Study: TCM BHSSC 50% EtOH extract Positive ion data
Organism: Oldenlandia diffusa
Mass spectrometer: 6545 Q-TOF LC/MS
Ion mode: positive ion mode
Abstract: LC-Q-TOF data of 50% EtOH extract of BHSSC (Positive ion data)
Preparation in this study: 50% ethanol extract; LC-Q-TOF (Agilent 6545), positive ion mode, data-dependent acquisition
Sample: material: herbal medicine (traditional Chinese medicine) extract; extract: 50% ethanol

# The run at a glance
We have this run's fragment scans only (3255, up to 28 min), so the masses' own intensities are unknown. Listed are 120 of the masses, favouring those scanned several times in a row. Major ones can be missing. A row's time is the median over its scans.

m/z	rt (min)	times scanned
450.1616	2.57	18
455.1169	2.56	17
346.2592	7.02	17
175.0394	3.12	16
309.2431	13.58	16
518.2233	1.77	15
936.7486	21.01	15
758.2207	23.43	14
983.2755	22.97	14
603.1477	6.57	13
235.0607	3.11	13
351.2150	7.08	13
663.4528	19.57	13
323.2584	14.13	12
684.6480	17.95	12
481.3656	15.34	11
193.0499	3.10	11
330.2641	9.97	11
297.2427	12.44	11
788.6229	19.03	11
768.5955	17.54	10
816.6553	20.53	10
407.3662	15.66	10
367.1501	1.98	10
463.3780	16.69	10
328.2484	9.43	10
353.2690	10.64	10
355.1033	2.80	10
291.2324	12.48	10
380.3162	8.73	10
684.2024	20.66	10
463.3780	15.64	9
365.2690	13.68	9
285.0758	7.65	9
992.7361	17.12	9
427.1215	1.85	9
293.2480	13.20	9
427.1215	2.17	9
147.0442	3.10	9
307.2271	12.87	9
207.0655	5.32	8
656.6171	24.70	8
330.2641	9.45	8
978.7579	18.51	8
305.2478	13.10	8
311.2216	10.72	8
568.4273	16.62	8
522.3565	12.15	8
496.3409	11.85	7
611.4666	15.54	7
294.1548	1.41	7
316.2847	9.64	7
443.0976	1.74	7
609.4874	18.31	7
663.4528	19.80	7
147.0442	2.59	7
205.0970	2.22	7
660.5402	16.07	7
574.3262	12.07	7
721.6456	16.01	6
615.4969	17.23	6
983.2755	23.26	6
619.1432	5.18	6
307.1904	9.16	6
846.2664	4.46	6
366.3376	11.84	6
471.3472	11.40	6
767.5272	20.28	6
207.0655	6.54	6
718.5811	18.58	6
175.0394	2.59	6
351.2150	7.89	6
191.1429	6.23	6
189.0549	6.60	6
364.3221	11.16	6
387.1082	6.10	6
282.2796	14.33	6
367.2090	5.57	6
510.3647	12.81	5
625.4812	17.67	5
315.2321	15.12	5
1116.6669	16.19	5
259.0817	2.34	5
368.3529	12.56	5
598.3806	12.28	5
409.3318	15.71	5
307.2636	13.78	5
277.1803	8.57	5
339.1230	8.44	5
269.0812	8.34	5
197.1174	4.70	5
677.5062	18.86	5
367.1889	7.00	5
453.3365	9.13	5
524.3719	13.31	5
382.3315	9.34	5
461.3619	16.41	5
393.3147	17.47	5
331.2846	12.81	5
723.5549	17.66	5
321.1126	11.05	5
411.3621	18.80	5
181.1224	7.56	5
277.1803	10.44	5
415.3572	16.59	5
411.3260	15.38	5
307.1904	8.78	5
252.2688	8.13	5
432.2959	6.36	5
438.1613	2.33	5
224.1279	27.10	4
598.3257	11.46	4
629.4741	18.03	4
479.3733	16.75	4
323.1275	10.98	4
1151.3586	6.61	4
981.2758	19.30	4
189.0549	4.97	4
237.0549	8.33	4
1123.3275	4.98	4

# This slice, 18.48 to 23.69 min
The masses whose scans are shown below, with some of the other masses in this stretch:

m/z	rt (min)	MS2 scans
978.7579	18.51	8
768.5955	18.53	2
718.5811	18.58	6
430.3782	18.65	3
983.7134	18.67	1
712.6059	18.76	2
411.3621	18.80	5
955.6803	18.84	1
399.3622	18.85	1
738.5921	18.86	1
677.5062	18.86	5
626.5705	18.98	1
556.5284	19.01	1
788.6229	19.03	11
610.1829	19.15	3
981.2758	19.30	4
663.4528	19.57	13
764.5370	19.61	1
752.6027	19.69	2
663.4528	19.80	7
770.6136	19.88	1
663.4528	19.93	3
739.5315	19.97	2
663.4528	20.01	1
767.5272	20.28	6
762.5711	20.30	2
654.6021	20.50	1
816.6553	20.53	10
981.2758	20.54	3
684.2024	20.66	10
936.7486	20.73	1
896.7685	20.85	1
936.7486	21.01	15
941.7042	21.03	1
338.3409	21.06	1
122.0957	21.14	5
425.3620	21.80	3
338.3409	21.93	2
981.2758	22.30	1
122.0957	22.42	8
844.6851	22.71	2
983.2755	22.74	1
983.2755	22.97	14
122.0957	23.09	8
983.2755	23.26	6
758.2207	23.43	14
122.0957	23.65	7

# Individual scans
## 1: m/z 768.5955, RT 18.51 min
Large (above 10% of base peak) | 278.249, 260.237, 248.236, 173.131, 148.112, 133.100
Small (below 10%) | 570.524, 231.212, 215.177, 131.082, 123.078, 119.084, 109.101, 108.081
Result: A weak lead: HexCer 38:3;O3, C44H81NO9, [M+H]+.
Annotated peaks: 570.524 C38H68NO2+ loss of C6H14O7; 260.237 C18H30N+; 248.236 C17H30N+; 173.131 C13H17+; 148.112 C10H14N+; 119.084 C9H11+; 109.101 C8H13+; 108.081 C7H10N+

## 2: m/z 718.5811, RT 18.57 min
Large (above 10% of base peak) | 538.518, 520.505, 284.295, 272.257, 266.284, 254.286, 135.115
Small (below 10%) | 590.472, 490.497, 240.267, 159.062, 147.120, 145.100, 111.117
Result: A weak lead: HexCer 34:0;O3, C40H79NO9, [M+H]+.
Annotated peaks: 538.518 C34H68NO3+ loss of C6H12O6; 520.505 C34H66NO2+ loss of C6H14O7; 490.497 C33H64NO+; 284.295 C18H38NO+; 272.257 C16H34NO2+; 266.284 C18H36N+; 111.117 C8H15+

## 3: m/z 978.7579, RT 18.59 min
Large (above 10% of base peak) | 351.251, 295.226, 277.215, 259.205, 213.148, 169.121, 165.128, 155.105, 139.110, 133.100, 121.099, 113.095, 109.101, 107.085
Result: Best ion formula, uncertain: C57H104NO11+.
Annotated peaks: 351.251 C21H35O4+; 295.226 C18H31O3+; 277.215 C18H29O2+; 259.205 C18H27O+; 213.148 C12H21O3+; 169.121 C10H17O2+; 139.110 C9H15O+; 113.095 C7H13O+; 109.101 C8H13+; 107.085 C8H11+

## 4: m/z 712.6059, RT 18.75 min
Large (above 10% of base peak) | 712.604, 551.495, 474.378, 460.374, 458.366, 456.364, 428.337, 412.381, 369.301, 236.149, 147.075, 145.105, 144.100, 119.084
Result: Best ion formula, uncertain: C42H82NO7+. Likely class: Glycerolipids.
Annotated peaks: 712.604 C42H82NO7+ precursor; 474.378 C26H52NO6+; 428.337 C24H46NO5+; 369.301 C25H39NO+•; 236.149 C10H22NO5+; 119.084 C9H11+

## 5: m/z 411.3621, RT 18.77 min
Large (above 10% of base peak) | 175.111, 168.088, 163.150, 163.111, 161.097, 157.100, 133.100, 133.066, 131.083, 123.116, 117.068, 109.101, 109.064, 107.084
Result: The ion is C29H47O+.
Annotated peaks: 175.111 C12H15O+; 163.111 C11H15O+; 157.100 C12H13+; 123.116 C9H15+; 109.101 C8H13+; 109.064 C7H9O+; 107.084 C8H11+
Structure candidates for C29H46O [M+H]+, most likely first: Stigmasta-4,22-dien-3-one, CCC(C=CC(C)C1CCC2C3CCC4=CC(=O)CCC4(C)C3CCC12C)C(C)C: 14%; 4alpha-methyl-5alpha-ergosta-8,14,24(28)-trien-3beta-ol, C=C(CCC(C)C1CC=C2C3=C(CCC21C)C1(C)CCC(O)C(C)C1CC3)C(C)C: 9%; Stigmasta-7,22E,25-trien-3beta-ol, C=C(C)C(C=CC(C)C1CCC2C3=CCC4CC(O)CCC4(C)C3CCC21C)CC: 6%; CCC(C=CC(C)C1CCC2C3CC=C4CC(=O)CCC4(C)C3CCC12C)C(C)C: 5%; something else: 66%

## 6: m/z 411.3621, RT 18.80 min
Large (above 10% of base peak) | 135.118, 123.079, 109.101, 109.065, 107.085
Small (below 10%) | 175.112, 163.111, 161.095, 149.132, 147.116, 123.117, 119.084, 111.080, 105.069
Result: C29H47O+; most likely C29H46O as [M+H]+. No structure assigned.
Annotated peaks: 175.112 C12H15O+; 163.111 C11H15O+; 161.095 C11H13O+; 149.132 C11H17+; 147.116 C11H15+; 123.117 C9H15+; 119.084 C9H11+; 111.080 C7H11O+; 109.101 C8H13+; 109.065 C7H9O+; 107.085 C8H11+; 105.069 C8H9+
Structure candidates for C29H46O [M+H]+, most likely first: Stigmasta-4,22-dien-3-one, CCC(C=CC(C)C1CCC2C3CCC4=CC(=O)CCC4(C)C3CCC12C)C(C)C: 19%; CC=C(CCC(C)C1CCC2C3CCC4=CC(=O)CCC4(C)C3CCC12C)C(C)C: 6%; CCC(=CCC(C)C)C(C)C1CCC2C3CCC4=CC(=O)CCC4(C)C3CCC12C: 5%; C=C(CCC(C)C1CCC2C3CCC4=CC(=O)CCC4(C)C3CCC12C)C(C)CC: 4%; CC=C(CCC(C)C1CCC2C3CCC4=C(C)C(=O)CC4(C)C3CCC12C)C(C)C: 3%; something else: 63%

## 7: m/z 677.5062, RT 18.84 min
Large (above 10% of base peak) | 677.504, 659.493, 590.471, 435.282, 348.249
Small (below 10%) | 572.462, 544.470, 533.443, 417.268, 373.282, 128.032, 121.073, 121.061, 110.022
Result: C37H70N2NaO7+; most likely C37H70N2O7 as [M+Na]+. No structure assigned.
Annotated peaks: 677.504 C37H70N2NaO7+ precursor; 659.493 C37H68N2NaO6+ loss of H2O; 590.471 C34H65NNaO5+ loss of C3H5NO2; 435.282 C22H40N2NaO5+; 373.282 C21H38N2NaO2+; 348.249 C19H35NNaO3+; 128.032 C3H7NNaO3+; 121.073 C5H10N2Na+; 110.022 C3H5NNaO2+
Structure candidates for C37H70N2O7 [M+Na]+, most likely first: CC(C)CCCCCCCCCCCC(=O)OC(CCCCCCCCCCCC(C)C)CC(=O)NCC(=O)NC(CO)C(=O)O: 48%; NAGlySer 15:0/17:0, CCCCCCCCCCCCCCC(=O)OC(CCCCCCCC)CCCCCCCC(=O)NCC(=O)NC(CO)C(=O)O: 7%; CCCC(C)CCCCCCCCCC(CC(=O)NCC(=O)NC(CO)C(=O)O)OC(=O)CCCCCCCCCCCC(C)C: 5%; something else: 40%

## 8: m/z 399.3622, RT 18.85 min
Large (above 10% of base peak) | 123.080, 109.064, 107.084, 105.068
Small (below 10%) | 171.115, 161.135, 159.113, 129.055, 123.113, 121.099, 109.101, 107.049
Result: C28H47O+; most likely C28H46O as [M+H]+. No structure assigned. Likely class: Steroids and steroid derivatives.
Annotated peaks: 123.080 C8H11O+; 109.101 C8H13+; 109.064 C7H9O+; 107.084 C8H11+
Structure candidates for C28H46O [M+H]+, most likely first: CCC(C)CCCC(C)C1CCC2C3CCC4=CC(=O)CCC4(C)C3CCC12C: 35%; campest-4-en-3-one, CC(C)C(C)CCC(C)C1CCC2C3CCC4=CC(=O)CCC4(C)C3CCC12C: 27%; Brassicasterol, CC(C)C(C)C=CC(C)C1CCC2C3CC=C4CC(O)CCC4(C)C3CCC12C: 3%; something else: 35%

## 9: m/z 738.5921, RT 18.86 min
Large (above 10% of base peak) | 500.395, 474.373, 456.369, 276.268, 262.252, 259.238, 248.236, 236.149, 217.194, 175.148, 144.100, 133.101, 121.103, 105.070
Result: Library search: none. No confident formula. By mass alone: 105.070 C8H9+.

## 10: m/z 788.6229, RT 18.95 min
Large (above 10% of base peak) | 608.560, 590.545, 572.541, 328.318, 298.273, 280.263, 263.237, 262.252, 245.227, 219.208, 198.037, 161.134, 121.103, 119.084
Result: Probably HexCer 38:1;O4, C44H85NO10, as [M+H]+.
Annotated peaks: 608.560 C38H74NO4+ loss of C6H12O6; 590.545 C38H72NO3+ loss of C6H14O7; 298.273 C18H36NO2+; 280.263 C18H34NO+; 263.237 C18H31O+; 262.252 C18H32N+; 245.227 C18H29+

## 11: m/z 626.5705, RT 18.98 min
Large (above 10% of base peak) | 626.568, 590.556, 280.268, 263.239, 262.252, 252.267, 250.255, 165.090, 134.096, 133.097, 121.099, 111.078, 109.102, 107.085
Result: Best ion formula, uncertain: C38H76NO5+.

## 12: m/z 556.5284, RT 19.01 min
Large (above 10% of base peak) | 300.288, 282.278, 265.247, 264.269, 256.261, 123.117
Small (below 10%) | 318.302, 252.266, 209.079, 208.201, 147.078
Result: A weak lead: Cer 34:0;O3, C34H69NO4, [M+H]+.
Annotated peaks: 300.288 C18H38NO2+; 282.278 C18H36NO+; 264.269 C18H34N+; 256.261 C16H34NO+; 252.266 C17H34N+; 123.117 C9H15+

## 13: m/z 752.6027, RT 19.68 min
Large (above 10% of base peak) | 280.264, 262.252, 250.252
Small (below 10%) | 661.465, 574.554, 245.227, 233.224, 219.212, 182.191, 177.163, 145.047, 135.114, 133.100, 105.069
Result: C44H82NO8+; most likely C44H81NO8 as [M+H]+. No structure assigned.
Annotated peaks: 574.554 C38H72NO2+ loss of C6H10O6; 280.264 C18H34NO+; 262.252 C18H32N+; 250.252 C17H32N+; 245.227 C18H29+; 233.224 C17H29+

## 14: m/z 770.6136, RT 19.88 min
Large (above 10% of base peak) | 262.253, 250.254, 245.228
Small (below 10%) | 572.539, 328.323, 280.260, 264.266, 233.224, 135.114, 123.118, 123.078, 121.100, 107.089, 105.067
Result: Probably HexCer 38:2;O3, C44H83NO9, as [M+H]+.
Annotated peaks: 262.253 C18H32N+

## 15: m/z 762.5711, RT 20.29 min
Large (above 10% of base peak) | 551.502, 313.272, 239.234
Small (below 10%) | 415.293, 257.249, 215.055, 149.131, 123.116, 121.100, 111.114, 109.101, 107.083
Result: Tentatively CCCCCCCCCCCCCCCC(=O)OCC(COC1OC(C(=O)O)C(O)C(O)C1O)OC(=O)CCCCCCCCCCCCCCC or a related isomer (C41H76O11, [M+NH4]+).
Annotated peaks: 551.502 C35H67O4+; 313.272 C19H37O3+; 215.055 C9H11O6+; 123.116 C9H15+; 109.101 C8H13+

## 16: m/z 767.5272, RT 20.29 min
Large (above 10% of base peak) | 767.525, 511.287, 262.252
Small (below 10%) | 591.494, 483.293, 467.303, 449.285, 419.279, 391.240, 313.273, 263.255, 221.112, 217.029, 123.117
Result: Comes out with scan 15, and the two masses fit one molecule, C41H76O11, as [M+NH4]+ there and [M+Na]+ here. That would make the ion C41H76NaO11+.
Annotated peaks: 767.525 C41H76NaO11+ precursor; 591.494 C35H68NaO5+ loss of C6H8O6; 511.287 C25H44NaO9+; 449.285 C24H42NaO6+; 419.279 C25H39O5+; 313.273 C19H37O3+; 123.117 C9H15+

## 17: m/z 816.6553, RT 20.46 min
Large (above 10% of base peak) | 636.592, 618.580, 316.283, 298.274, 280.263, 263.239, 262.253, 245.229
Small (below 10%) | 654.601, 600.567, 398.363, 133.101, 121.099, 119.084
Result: A weak lead: HexCer 40:1;O4, C46H89NO10, [M+H]+.
Annotated peaks: 654.601 C40H80NO5+ loss of C6H10O5; 636.592 C40H78NO4+ loss of C6H12O6; 618.580 C40H76NO3+ loss of C6H14O7; 398.363 C24H48NO3+; 316.283 C18H38NO3+; 298.274 C18H36NO2+; 280.263 C18H34NO+; 262.253 C18H32N+; 119.084 C9H11+

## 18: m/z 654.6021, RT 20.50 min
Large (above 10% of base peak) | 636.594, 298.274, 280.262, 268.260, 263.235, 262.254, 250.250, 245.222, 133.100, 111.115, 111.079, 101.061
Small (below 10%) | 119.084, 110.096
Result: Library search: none. No confident formula. By mass alone: 110.096 C7H12N+.

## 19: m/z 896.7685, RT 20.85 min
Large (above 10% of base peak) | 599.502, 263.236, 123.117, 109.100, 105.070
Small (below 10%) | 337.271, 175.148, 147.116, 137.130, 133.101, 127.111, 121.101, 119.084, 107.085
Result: [M+NH4]+ of TG 54:6, C57H98O6 (rule-based lipid annotation). Sum composition; the individual chains are not resolved.
Annotated peaks: 599.502 C39H67O4+; 337.271 C21H37O3+; 263.236 C18H31O+; 175.148 C13H19+; 147.116 C11H15+; 127.111 C8H15O+; 123.117 C9H15+; 109.100 C8H13+; 107.085 C8H11+; 105.070 C8H9+

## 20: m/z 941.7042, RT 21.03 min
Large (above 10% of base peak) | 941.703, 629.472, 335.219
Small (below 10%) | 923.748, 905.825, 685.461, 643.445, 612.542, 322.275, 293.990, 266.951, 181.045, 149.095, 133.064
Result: C55H98NaO10+; most likely C55H98O10 as [M+Na]+. No structure assigned.
Annotated peaks: 941.703 C55H98NaO10+ precursor; 685.461 C39H66NaO8+; 133.064 C9H9O+

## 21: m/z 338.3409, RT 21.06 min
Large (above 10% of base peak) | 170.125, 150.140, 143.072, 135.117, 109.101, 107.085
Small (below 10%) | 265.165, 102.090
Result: Best ion formula, uncertain: C22H44NO+.
Annotated peaks: 135.117 C10H15+; 109.101 C8H13+; 107.085 C8H11+

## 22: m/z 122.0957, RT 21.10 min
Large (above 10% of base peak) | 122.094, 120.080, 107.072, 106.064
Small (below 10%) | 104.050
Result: Tentatively N,N-Dimethylaniline, CN(C)c1ccccc1 (C8H11N, [M+H]+).
Annotated peaks: 107.072 C7H9N+•; 106.064 C7H8N+ loss of CH4
Structure candidates for C8H11N [M+H]+, most likely first: N,N-Dimethylaniline, CN(C)c1ccccc1: 57%; 2,4,6-Trimethylpyridine, Cc1cc(C)nc(C)c1: 5%; something else: 38%

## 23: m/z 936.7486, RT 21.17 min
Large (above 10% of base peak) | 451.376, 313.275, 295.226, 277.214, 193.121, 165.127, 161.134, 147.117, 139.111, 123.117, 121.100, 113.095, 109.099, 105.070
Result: Comes out with scan 20, and together they fit one molecule, C55H98O10, as [M+Na]+ there and [M+NH4]+ here. That would make the ion C55H102NO10+.
Annotated peaks: 451.376 C28H51O4+; 313.275 C22H35N+•; 295.226 C18H31O3+; 193.121 C12H17O2+; 165.127 C11H17O+; 147.117 C11H15+; 139.111 C9H15O+; 123.117 C9H15+; 113.095 C7H13O+; 105.070 C8H9+

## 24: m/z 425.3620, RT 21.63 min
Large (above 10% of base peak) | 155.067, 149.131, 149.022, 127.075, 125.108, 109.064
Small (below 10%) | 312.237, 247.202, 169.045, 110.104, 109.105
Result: Tentatively DINCH, CC(C)CCCCCCOC(=O)C1CCCCC1C(=O)OCCCCCCC(C)C (C26H48O4, [M+H]+). This scan alone may not settle the call.
Annotated peaks: 149.131 C11H17+; 127.075 C7H11O2+; 109.064 C7H9O+
Structure candidates for C26H48O4 [M+H]+, most likely first: DINCH, CC(C)CCCCCCOC(=O)C1CCCCC1C(=O)OCCCCCCC(C)C: 56%; dinonyl cyclohexane-1,2-dicarboxylate, CCCCCCCCCOC(=O)C1CCCCC1C(=O)OCCCCCCCCC: 6%; something else: 38%

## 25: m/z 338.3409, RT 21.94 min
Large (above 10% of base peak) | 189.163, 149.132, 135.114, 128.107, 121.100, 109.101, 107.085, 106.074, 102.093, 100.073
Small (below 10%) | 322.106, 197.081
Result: The ion is C22H44NO+.
Annotated peaks: 149.132 C11H17+; 128.107 C7H14NO+; 109.101 C8H13+; 107.085 C8H11+

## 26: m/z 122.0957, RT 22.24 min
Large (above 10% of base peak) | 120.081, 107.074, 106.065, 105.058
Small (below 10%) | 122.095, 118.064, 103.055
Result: Tentatively N,N-Dimethylaniline, CN(C)c1ccccc1 (C8H11N, [M+H]+).
Annotated peaks: 122.095 C8H12N+ precursor; 106.065 C7H8N+ loss of CH4
Structure candidates for C8H11N [M+H]+, most likely first: N,N-Dimethylaniline, CN(C)c1ccccc1: 56%; 2,4,6-Trimethylpyridine, Cc1cc(C)nc(C)c1: 5%; something else: 39%

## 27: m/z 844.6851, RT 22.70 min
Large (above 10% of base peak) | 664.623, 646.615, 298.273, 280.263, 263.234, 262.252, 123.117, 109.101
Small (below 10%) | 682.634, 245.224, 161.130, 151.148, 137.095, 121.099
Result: C48H94NO10+; most likely C48H93NO10 as [M+H]+. No structure assigned.
Annotated peaks: 682.634 C42H84NO5+ loss of C6H10O5; 664.623 C42H82NO4+ loss of C6H12O6; 298.273 C18H36NO2+; 280.263 C18H34NO+; 262.252 C18H32N+; 245.224 C18H29+; 151.148 C11H19+; 123.117 C9H15+; 109.101 C8H13+

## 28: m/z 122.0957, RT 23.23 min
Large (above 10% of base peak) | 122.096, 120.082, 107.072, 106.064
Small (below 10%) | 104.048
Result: Tentatively N,N-Dimethylaniline, CN(C)c1ccccc1 (C8H11N, [M+H]+).
Annotated peaks: 122.096 C8H12N+ precursor; 107.072 C7H9N+•; 106.064 C7H8N+ loss of CH4
Structure candidates for C8H11N [M+H]+, most likely first: N,N-Dimethylaniline, CN(C)c1ccccc1: 58%; 2,4,6-Trimethylpyridine, Cc1cc(C)nc(C)c1: 5%; something else: 37%

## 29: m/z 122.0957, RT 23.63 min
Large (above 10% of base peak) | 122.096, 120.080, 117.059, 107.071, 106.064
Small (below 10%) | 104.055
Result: Tentatively N,N-Dimethylaniline, CN(C)c1ccccc1 (C8H11N, [M+H]+).

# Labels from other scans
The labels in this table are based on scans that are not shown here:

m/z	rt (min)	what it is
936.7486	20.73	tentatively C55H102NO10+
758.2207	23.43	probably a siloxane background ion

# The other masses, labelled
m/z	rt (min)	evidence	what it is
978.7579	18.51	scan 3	tentatively C57H104NO11+
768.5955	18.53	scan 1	tentatively HexCer 38:3;O3, C44H81NO9 [M+H]+
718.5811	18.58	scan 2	tentatively HexCer 34:0;O3, C40H79NO9 [M+H]+
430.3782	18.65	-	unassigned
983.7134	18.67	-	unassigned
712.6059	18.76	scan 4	tentatively C42H82NO7+
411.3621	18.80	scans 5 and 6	probably C29H46O [M+H]+
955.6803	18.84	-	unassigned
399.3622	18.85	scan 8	probably C28H46O [M+H]+
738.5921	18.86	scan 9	unassigned
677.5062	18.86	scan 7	probably C37H70N2O7 [M+Na]+
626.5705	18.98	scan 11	tentatively C38H76NO5+
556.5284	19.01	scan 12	tentatively Cer 34:0;O3, C34H69NO4 [M+H]+
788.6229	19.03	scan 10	likely HexCer 38:1;O4, C44H85NO10 [M+H]+
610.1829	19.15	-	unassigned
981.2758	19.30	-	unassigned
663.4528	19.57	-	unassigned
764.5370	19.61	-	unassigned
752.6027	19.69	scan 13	probably C44H81NO8 [M+H]+
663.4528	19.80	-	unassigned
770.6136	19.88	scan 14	likely HexCer 38:2;O3, C44H83NO9 [M+H]+
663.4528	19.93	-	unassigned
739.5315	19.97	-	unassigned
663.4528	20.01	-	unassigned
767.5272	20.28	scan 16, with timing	probably [M+Na]+ of the molecule that gives 762.5711 (C41H76O11)
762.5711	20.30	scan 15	tentatively CCCCCCCCCCCCCCCC(=O)OCC(COC1OC(C(=O)O)C(O)C(O)C1O)OC(=O)CCCCCCCCCCCCCCC or an isomer, C41H76O11 [M+NH4]+
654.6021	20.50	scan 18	unassigned
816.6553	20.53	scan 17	tentatively HexCer 40:1;O4, C46H89NO10 [M+H]+
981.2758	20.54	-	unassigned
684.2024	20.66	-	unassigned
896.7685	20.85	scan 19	TG 54:6, C57H98O6 [M+NH4]+
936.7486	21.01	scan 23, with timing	probably [M+NH4]+ of the molecule that gives 941.7042 (C55H98O10)
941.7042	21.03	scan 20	probably C55H98O10 [M+Na]+
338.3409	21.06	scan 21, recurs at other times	tentatively C22H44NO+ (perhaps background, or a peak's tail)
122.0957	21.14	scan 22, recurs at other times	tentatively N,N-Dimethylaniline, C8H11N [M+H]+, usually a lab contaminant (perhaps background, or a peak's tail)
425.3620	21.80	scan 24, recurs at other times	tentatively DINCH, C26H48O4 [M+H]+, usually a lab contaminant (perhaps background, or a peak's tail)
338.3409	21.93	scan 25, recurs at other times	C22H44NO+ (perhaps background, or a peak's tail)
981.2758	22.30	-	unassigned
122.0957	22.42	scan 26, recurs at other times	tentatively N,N-Dimethylaniline, C8H11N [M+H]+, usually a lab contaminant (perhaps background, or a peak's tail)
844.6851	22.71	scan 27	probably C48H93NO10 [M+H]+
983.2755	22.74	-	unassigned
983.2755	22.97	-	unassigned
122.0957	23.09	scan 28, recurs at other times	tentatively N,N-Dimethylaniline, C8H11N [M+H]+, usually a lab contaminant (perhaps background, or a peak's tail)
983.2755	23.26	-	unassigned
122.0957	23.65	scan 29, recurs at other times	tentatively N,N-Dimethylaniline, C8H11N [M+H]+, usually a lab contaminant (perhaps background, or a peak's tail)

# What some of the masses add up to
- At 20.30 min, 2 masses probably come from one molecule, tentatively CCCCCCCCCCCCCCCC(=O)OCC(COC1OC(C(=O)O)C(O)C(O)C1O)OC(=O)CCCCCCCCCCCCCCC or an isomer (C41H76O11): 762.5711 [M+NH4]+ and 767.5272 [M+Na]+.
- At 21.03 min, 2 masses probably come from one molecule, C55H98O10: 941.7042 [M+Na]+ and 936.7486 [M+NH4]+.